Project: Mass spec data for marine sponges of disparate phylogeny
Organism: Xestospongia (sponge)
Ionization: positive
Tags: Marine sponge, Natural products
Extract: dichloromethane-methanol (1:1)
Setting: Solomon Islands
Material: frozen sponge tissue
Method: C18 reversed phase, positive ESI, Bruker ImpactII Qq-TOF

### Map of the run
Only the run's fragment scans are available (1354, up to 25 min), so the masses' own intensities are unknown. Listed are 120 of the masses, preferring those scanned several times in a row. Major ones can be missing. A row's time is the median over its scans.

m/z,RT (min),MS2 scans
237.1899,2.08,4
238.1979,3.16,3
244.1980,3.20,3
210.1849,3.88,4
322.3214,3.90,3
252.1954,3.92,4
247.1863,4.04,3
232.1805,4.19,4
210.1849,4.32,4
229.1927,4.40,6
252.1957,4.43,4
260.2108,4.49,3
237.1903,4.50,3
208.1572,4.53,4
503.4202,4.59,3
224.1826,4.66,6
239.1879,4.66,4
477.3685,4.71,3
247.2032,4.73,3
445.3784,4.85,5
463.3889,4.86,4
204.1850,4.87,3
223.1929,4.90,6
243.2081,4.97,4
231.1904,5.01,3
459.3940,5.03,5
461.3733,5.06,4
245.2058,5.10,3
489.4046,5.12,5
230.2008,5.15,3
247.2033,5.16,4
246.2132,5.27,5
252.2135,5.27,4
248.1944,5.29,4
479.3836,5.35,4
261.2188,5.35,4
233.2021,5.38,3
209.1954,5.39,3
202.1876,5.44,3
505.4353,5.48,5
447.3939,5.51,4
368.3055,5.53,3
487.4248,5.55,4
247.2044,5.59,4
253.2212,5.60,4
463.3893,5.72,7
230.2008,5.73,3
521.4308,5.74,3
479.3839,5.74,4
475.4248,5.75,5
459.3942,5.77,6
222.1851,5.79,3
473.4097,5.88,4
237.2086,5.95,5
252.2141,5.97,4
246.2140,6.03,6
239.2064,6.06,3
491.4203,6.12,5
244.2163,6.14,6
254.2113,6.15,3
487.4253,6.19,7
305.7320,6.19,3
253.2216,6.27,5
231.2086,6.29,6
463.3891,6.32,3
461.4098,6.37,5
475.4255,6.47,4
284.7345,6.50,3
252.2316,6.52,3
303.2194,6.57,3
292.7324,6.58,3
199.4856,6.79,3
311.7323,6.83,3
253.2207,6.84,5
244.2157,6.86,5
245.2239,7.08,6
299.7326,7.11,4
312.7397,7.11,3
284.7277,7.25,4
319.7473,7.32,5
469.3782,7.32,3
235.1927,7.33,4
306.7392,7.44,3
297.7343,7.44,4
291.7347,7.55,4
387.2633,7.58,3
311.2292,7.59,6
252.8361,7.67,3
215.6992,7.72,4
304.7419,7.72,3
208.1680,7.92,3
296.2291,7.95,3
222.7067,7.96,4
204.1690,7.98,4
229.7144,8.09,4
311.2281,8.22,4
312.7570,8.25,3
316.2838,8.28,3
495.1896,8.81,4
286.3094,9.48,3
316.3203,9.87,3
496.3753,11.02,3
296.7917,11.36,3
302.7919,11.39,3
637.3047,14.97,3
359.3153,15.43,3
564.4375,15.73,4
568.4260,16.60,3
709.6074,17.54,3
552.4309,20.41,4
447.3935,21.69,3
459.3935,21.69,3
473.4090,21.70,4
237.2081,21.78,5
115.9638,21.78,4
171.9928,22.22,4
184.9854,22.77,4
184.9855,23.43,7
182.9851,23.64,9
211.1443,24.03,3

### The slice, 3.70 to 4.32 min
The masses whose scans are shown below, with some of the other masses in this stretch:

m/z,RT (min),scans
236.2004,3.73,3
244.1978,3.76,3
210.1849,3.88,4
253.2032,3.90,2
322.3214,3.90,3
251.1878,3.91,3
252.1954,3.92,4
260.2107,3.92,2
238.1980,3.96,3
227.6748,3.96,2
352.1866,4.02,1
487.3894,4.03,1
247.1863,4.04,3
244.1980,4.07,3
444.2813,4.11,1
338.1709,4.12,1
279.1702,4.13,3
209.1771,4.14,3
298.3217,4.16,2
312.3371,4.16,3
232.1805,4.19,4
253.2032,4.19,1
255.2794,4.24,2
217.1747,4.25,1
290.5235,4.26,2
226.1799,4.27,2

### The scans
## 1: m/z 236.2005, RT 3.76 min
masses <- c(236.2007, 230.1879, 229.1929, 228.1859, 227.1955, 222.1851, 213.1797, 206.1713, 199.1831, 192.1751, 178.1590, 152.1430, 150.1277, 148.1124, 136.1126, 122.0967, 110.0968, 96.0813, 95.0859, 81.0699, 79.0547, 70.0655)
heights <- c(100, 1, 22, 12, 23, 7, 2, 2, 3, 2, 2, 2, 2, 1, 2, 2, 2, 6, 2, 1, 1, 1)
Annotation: Tentative composition C15H26NO+.

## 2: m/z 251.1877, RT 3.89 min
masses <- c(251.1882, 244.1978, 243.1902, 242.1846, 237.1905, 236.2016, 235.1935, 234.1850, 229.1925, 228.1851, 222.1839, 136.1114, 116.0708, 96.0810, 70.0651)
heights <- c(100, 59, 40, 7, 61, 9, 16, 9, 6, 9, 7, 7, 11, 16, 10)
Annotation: Low-mass fragments fit 96.0810 C6H10N+, 70.0651 C4H8N+. Commonly read as 70.0651 (proline immonium), though other structures fit.

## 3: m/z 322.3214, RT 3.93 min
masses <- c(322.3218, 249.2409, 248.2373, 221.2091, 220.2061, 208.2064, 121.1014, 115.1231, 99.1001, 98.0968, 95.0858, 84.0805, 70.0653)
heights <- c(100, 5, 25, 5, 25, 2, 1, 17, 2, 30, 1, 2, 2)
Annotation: Tentatively NCCCNCCCN1CCCCC=CCCC=CCCCC1 (C20H39N3, [M+H]+). Confidence 0.60. Class: Organonitrogen compounds.
Structure candidates for C20H39N3 [M+H]+, most likely first: NCCCNCCCN1CCCCC=CCCC=CCCCC1: 60%; none of these: 40%
Peak formulas, by exact mass: 70.0653 C4H8N+; 84.0805 C5H10N+; 95.0858 C7H11+; 98.0968 C6H12N+; 115.1231 C6H15N2+; 121.1014 C9H13+; 208.2064 C14H26N+; 220.2061 C15H26N+; 248.2373 C17H30N+; 322.3218 C20H40N3+ (precursor)

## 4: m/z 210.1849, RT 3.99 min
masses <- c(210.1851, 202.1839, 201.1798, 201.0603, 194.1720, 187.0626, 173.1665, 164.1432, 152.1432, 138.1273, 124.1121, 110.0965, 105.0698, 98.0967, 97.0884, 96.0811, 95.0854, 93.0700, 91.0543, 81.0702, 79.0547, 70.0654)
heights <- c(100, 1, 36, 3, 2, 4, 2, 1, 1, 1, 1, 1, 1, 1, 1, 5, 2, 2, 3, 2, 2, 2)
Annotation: C13H24NO+; most likely C13H23NO as [M+H]+. No structure assigned.

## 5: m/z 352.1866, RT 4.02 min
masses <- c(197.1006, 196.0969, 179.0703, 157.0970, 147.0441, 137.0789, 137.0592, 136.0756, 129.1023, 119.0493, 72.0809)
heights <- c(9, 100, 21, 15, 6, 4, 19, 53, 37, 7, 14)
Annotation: Tentative composition C17H26N3O5+. Confidence 0.78.
Peak formulas, by exact mass: 72.0809 C4H10N+; 119.0493 C8H7O+; 129.1023 C6H13N2O+; 136.0756 C8H10NO+; 137.0592 C8H9O2+; 147.0441 C9H7O2+; 157.0970 C7H13N2O2+; 179.0703 C10H11O3+; 196.0969 C10H14NO3+

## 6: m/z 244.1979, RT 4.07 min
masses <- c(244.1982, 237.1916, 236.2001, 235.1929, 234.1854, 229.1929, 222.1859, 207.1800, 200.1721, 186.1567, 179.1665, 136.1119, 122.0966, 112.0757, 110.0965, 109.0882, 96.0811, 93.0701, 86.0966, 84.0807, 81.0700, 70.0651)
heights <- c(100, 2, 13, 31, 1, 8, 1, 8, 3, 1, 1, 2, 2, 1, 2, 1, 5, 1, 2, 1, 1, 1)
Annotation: No annotation.

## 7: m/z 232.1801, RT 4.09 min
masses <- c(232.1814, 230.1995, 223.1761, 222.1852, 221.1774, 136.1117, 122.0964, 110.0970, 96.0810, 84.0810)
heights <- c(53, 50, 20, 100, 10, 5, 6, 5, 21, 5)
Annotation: Low-mass fragments fit 122.0964 C8H12N+, 96.0810 C6H10N+.

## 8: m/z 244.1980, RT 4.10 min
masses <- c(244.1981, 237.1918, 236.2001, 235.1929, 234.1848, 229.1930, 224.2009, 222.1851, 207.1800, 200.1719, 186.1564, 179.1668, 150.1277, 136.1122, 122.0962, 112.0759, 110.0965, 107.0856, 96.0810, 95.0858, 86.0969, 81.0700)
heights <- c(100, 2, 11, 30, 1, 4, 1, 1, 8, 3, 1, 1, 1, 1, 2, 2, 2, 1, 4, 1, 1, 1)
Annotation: No annotation.

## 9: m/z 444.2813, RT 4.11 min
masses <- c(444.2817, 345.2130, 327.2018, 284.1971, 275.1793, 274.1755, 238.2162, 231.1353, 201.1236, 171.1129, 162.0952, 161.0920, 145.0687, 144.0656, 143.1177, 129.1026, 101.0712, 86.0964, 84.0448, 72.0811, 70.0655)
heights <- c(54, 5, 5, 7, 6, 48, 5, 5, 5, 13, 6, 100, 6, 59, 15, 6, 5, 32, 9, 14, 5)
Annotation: C20H38N5O6+; most likely C20H37N5O6 as [M+H]+. No structure assigned. Confidence 0.97.
Peak formulas, by exact mass: 70.0655 C4H8N+; 72.0811 C4H10N+; 84.0448 C4H6NO+; 86.0964 C5H12N+; 101.0712 C4H9N2O+; 129.1026 C6H13N2O+; 143.1177 C7H15N2O+; 144.0656 C6H10NO3+; 161.0920 C6H13N2O3+; 171.1129 C8H15N2O2+; 201.1236 C9H17N2O3+; 231.1353 C10H19N2O4+; 238.2162 C15H28NO+; 274.1755 C12H24N3O4+; 284.1971 C14H26N3O3+; 327.2018 C15H27N4O4+; 345.2130 C15H29N4O5+; 444.2817 C20H38N5O6+ (precursor)

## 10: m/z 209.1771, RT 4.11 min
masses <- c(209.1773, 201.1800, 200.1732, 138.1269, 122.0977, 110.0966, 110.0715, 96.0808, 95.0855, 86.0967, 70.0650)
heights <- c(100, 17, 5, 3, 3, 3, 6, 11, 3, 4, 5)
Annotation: Low-mass fragments fit 110.0966 C7H12N+, 96.0808 C6H10N+, 86.0967 C5H12N+, 70.0650 C4H8N+. Commonly read as 86.0967 (leucine or isoleucine immonium), 70.0650 (proline immonium), though other structures fit.

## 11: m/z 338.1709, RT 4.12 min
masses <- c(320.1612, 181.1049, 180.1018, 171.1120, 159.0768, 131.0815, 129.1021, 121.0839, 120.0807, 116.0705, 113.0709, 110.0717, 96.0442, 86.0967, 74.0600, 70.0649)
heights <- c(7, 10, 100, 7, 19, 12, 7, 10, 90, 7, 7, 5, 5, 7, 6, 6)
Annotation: C16H24N3O5+; most likely C16H23N3O5 as [M+H]+. No structure assigned. Confidence 0.99.
Peak formulas, by exact mass: 70.0649 C4H8N+; 74.0600 C3H8NO+; 86.0967 C5H12N+; 96.0442 C5H6NO+; 110.0717 C5H8N3+; 113.0709 C5H9N2O+; 116.0705 C5H10NO2+; 120.0807 C8H10N+; 129.1021 C6H13N2O+; 131.0815 C5H11N2O2+; 159.0768 C6H11N2O3+; 171.1120 C8H15N2O2+; 180.1018 C10H14NO2+; 320.1612 C16H22N3O4+

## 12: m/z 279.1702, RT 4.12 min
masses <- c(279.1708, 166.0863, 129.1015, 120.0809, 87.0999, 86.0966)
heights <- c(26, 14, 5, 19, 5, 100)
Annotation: Likely H-Leu-Phe-OH, CC(C)CC(N)C(=O)NC(Cc1ccccc1)C(=O)O or a close isomer (C15H22N2O3, [M+H]+). Confidence 0.74.
Structure candidates for C15H22N2O3 [M+H]+, most likely first: H-Leu-Phe-OH, CC(C)CC(N)C(=O)NC(Cc1ccccc1)C(=O)O: 44%; H-Ile-Phe, CCC(C)C(N)C(=O)NC(Cc1ccccc1)C(=O)O: 6%; none of these: 50%
Peak formulas, by exact mass: 86.0966 C5H12N+; 120.0809 C8H10N+; 129.1015 C6H13N2O+; 166.0863 C9H12NO2+; 279.1708 C15H23N2O3+ (precursor)

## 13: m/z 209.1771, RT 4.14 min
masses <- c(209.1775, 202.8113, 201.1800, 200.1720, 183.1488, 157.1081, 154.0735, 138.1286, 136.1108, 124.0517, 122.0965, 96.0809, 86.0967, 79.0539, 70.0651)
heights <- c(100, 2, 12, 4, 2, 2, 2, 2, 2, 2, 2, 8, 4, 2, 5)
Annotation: Low-mass fragments fit 138.1286 C9H16N+, 122.0965 C8H12N+, 96.0809 C6H10N+, 86.0967 C5H12N+, 70.0651 C4H8N+. Commonly read as 86.0967 (leucine or isoleucine immonium), 70.0651 (proline immonium), though other structures fit.

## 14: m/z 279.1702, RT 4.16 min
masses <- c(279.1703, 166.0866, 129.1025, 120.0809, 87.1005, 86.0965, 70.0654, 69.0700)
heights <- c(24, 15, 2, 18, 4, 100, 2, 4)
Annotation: Putatively H-Leu-Phe-OH (C15H22N2O3, [M+H]+): CC(C)CC(N)C(=O)NC(Cc1ccccc1)C(=O)O Regioisomers cannot be ruled out by MS2.
Peak formulas, by exact mass: 69.0700 C5H9+; 86.0965 C5H12N+; 120.0809 C8H10N+; 166.0866 C9H12NO2+; 279.1703 C15H23N2O3+ (precursor)

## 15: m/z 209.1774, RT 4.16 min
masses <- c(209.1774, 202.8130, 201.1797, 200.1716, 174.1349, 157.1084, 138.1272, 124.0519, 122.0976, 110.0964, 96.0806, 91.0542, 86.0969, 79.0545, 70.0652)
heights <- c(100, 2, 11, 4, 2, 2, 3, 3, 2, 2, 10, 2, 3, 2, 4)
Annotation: Low-mass fragments fit 138.1272 C9H16N+, 122.0976 C8H12N+, 110.0964 C7H12N+, 96.0806 C6H10N+, 86.0969 C5H12N+, 70.0652 C4H8N+. Commonly read as 86.0969 (leucine or isoleucine immonium), 70.0652 (proline immonium), though other structures fit.

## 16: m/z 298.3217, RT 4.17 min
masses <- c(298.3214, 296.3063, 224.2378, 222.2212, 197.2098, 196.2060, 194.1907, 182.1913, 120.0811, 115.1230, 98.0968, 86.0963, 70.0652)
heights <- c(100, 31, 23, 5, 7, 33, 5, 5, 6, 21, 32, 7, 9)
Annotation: C18H40N3+; most likely C18H39N3 as [M+H]+. No structure assigned. Confidence 0.92. Class: Organonitrogen compounds.
Structure candidates for C18H39N3 [M+H]+, most likely first: Motuporamine A, NCCCNCCCN1CCCCCCCCCCCC1: 28%; C1CCCCCCNCCCNCCCNCCCCC1 (in silico): 5%; none of these: 67%
Peak formulas, by exact mass: 70.0652 C4H8N+; 86.0963 C5H12N+; 98.0968 C6H12N+; 115.1230 C6H15N2+; 182.1913 C12H24N+; 196.2060 C13H26N+; 224.2378 C15H30N+; 298.3214 C18H40N3+ (precursor)

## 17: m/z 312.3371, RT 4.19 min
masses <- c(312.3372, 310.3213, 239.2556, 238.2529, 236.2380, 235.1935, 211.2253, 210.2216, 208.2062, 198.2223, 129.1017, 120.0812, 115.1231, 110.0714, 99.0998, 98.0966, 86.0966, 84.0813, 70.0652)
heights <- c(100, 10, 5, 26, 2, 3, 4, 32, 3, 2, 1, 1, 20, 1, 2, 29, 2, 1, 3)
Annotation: C19H42N3+; most likely C19H41N3 as [M+H]+. No structure assigned. Confidence 0.96.
Structure candidates for C19H41N3 [M+H]+, most likely first: (3-aminopropyl)[3-(1-azacyclotetradecan-1-yl)propyl]amine, NCCCNCCCN1CCCCCCCCCCCCC1: 17%; CC1CCCCCCCCN(CCCNCCCN)CCC1: 9%; none of these: 74%
Peak formulas, by exact mass: 70.0652 C4H8N+; 86.0966 C5H12N+; 98.0966 C6H12N+; 115.1231 C6H15N2+; 198.2223 C13H28N+; 210.2216 C14H28N+; 238.2529 C16H32N+; 312.3372 C19H42N3+ (precursor)

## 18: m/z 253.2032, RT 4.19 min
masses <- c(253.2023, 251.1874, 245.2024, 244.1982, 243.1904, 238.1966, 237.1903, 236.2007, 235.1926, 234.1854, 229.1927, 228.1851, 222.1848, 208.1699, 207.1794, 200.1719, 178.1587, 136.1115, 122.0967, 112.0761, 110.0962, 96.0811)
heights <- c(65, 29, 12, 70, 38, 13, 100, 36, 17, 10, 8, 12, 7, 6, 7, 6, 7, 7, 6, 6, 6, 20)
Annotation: Neutral losses: H2O to 235.1926. Low-mass fragments fit 136.1115 C9H14N+, 122.0967 C8H12N+, 110.0962 C7H12N+, 96.0811 C6H10N+.

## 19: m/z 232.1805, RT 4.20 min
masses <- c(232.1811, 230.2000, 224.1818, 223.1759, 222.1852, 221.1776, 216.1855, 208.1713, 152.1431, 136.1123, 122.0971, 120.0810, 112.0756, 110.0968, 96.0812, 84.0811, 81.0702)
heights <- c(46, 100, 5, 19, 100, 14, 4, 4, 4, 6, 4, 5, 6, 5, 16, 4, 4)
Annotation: Low-mass fragments fit 136.1123 C9H14N+, 110.0968 C7H12N+, 96.0812 C6H10N+.

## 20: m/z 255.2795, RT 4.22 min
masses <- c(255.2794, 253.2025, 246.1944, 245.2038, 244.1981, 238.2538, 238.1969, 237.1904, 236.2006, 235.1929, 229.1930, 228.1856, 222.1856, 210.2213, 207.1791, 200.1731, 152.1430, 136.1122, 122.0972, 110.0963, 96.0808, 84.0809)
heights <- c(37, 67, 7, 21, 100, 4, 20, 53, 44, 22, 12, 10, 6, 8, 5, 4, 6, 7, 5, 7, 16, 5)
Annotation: Low-mass fragments fit 84.0809 C5H10N+.

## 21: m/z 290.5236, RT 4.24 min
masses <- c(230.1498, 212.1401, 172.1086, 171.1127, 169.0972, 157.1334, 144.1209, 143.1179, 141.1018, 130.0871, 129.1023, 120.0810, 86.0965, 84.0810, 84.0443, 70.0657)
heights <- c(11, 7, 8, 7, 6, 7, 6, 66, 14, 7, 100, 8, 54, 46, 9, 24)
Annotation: Low-mass fragments fit 86.0965 C5H12N+, 84.0810 C5H10N+, 84.0443 C4H6NO+, 70.0657 C4H8N+. Commonly read as 86.0965 (leucine or isoleucine immonium), 84.0810 (lysine or pipecolate immonium), 70.0657 (proline immonium), though other structures fit.

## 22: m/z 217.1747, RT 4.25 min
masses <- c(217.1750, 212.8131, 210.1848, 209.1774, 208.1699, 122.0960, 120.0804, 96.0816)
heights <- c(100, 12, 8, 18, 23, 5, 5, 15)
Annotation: Unassigned.

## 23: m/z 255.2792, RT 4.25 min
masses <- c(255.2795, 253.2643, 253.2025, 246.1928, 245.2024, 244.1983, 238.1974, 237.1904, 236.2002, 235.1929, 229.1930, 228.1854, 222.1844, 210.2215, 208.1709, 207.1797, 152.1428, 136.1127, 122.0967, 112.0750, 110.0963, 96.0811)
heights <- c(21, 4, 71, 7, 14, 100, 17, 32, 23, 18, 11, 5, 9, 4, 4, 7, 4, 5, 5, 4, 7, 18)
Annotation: Unknown.

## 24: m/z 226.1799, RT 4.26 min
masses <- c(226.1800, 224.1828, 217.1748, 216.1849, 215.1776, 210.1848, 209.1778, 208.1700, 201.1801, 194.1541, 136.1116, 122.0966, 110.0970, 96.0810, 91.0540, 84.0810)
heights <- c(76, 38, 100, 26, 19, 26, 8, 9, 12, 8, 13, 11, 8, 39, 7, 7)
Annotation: Tentative composition C13H24NO2+. Much of the strong signal is not assigned to this ion.

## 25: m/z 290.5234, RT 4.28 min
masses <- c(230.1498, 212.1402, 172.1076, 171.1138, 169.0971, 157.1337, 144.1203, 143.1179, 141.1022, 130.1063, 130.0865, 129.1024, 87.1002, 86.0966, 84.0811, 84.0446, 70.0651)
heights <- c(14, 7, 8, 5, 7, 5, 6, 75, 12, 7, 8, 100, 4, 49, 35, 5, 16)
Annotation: Low-mass fragments fit 86.0966 C5H12N+, 84.0811 C5H10N+, 70.0651 C4H8N+. Commonly read as 86.0966 (leucine or isoleucine immonium), 84.0811 (lysine or pipecolate immonium), 70.0651 (proline immonium), though other structures fit.

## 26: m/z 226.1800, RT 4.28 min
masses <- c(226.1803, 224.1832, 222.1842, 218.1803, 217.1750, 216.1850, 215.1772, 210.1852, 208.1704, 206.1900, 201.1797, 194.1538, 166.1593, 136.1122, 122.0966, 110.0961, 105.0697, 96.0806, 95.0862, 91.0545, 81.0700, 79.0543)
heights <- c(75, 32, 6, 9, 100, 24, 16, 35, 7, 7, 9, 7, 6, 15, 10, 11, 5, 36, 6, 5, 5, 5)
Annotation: Tentative composition C13H24NO2+.

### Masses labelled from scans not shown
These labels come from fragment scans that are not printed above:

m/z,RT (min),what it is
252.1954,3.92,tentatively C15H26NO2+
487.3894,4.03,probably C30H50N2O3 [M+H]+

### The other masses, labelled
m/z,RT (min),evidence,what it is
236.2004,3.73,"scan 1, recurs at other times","tentatively C15H26NO+ (perhaps background, or a peak's tail)"
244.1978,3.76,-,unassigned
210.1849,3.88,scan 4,probably C13H23NO [M+H]+
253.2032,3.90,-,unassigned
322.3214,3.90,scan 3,"tentatively NCCCNCCCN1CCCCC=CCCC=CCCCC1, C20H39N3 [M+H]+"
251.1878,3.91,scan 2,unassigned
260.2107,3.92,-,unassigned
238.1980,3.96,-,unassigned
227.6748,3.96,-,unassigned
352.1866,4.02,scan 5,tentatively C17H26N3O5+
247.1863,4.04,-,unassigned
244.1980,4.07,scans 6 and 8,unassigned
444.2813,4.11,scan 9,probably C20H37N5O6 [M+H]+
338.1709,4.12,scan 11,probably C16H23N3O5 [M+H]+
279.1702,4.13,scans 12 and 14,"likely H-Leu-Phe-OH or an isomer, C15H22N2O3 [M+H]+"
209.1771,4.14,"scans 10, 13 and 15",unassigned
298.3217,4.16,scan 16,probably C18H39N3 [M+H]+
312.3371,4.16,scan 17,probably C19H41N3 [M+H]+
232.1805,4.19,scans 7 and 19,unassigned
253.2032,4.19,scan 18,unassigned
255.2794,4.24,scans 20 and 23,unassigned
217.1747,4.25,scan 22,unassigned
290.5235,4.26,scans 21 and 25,unassigned
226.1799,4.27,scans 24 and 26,tentatively C13H24NO2+ (the spectrum may be mixed)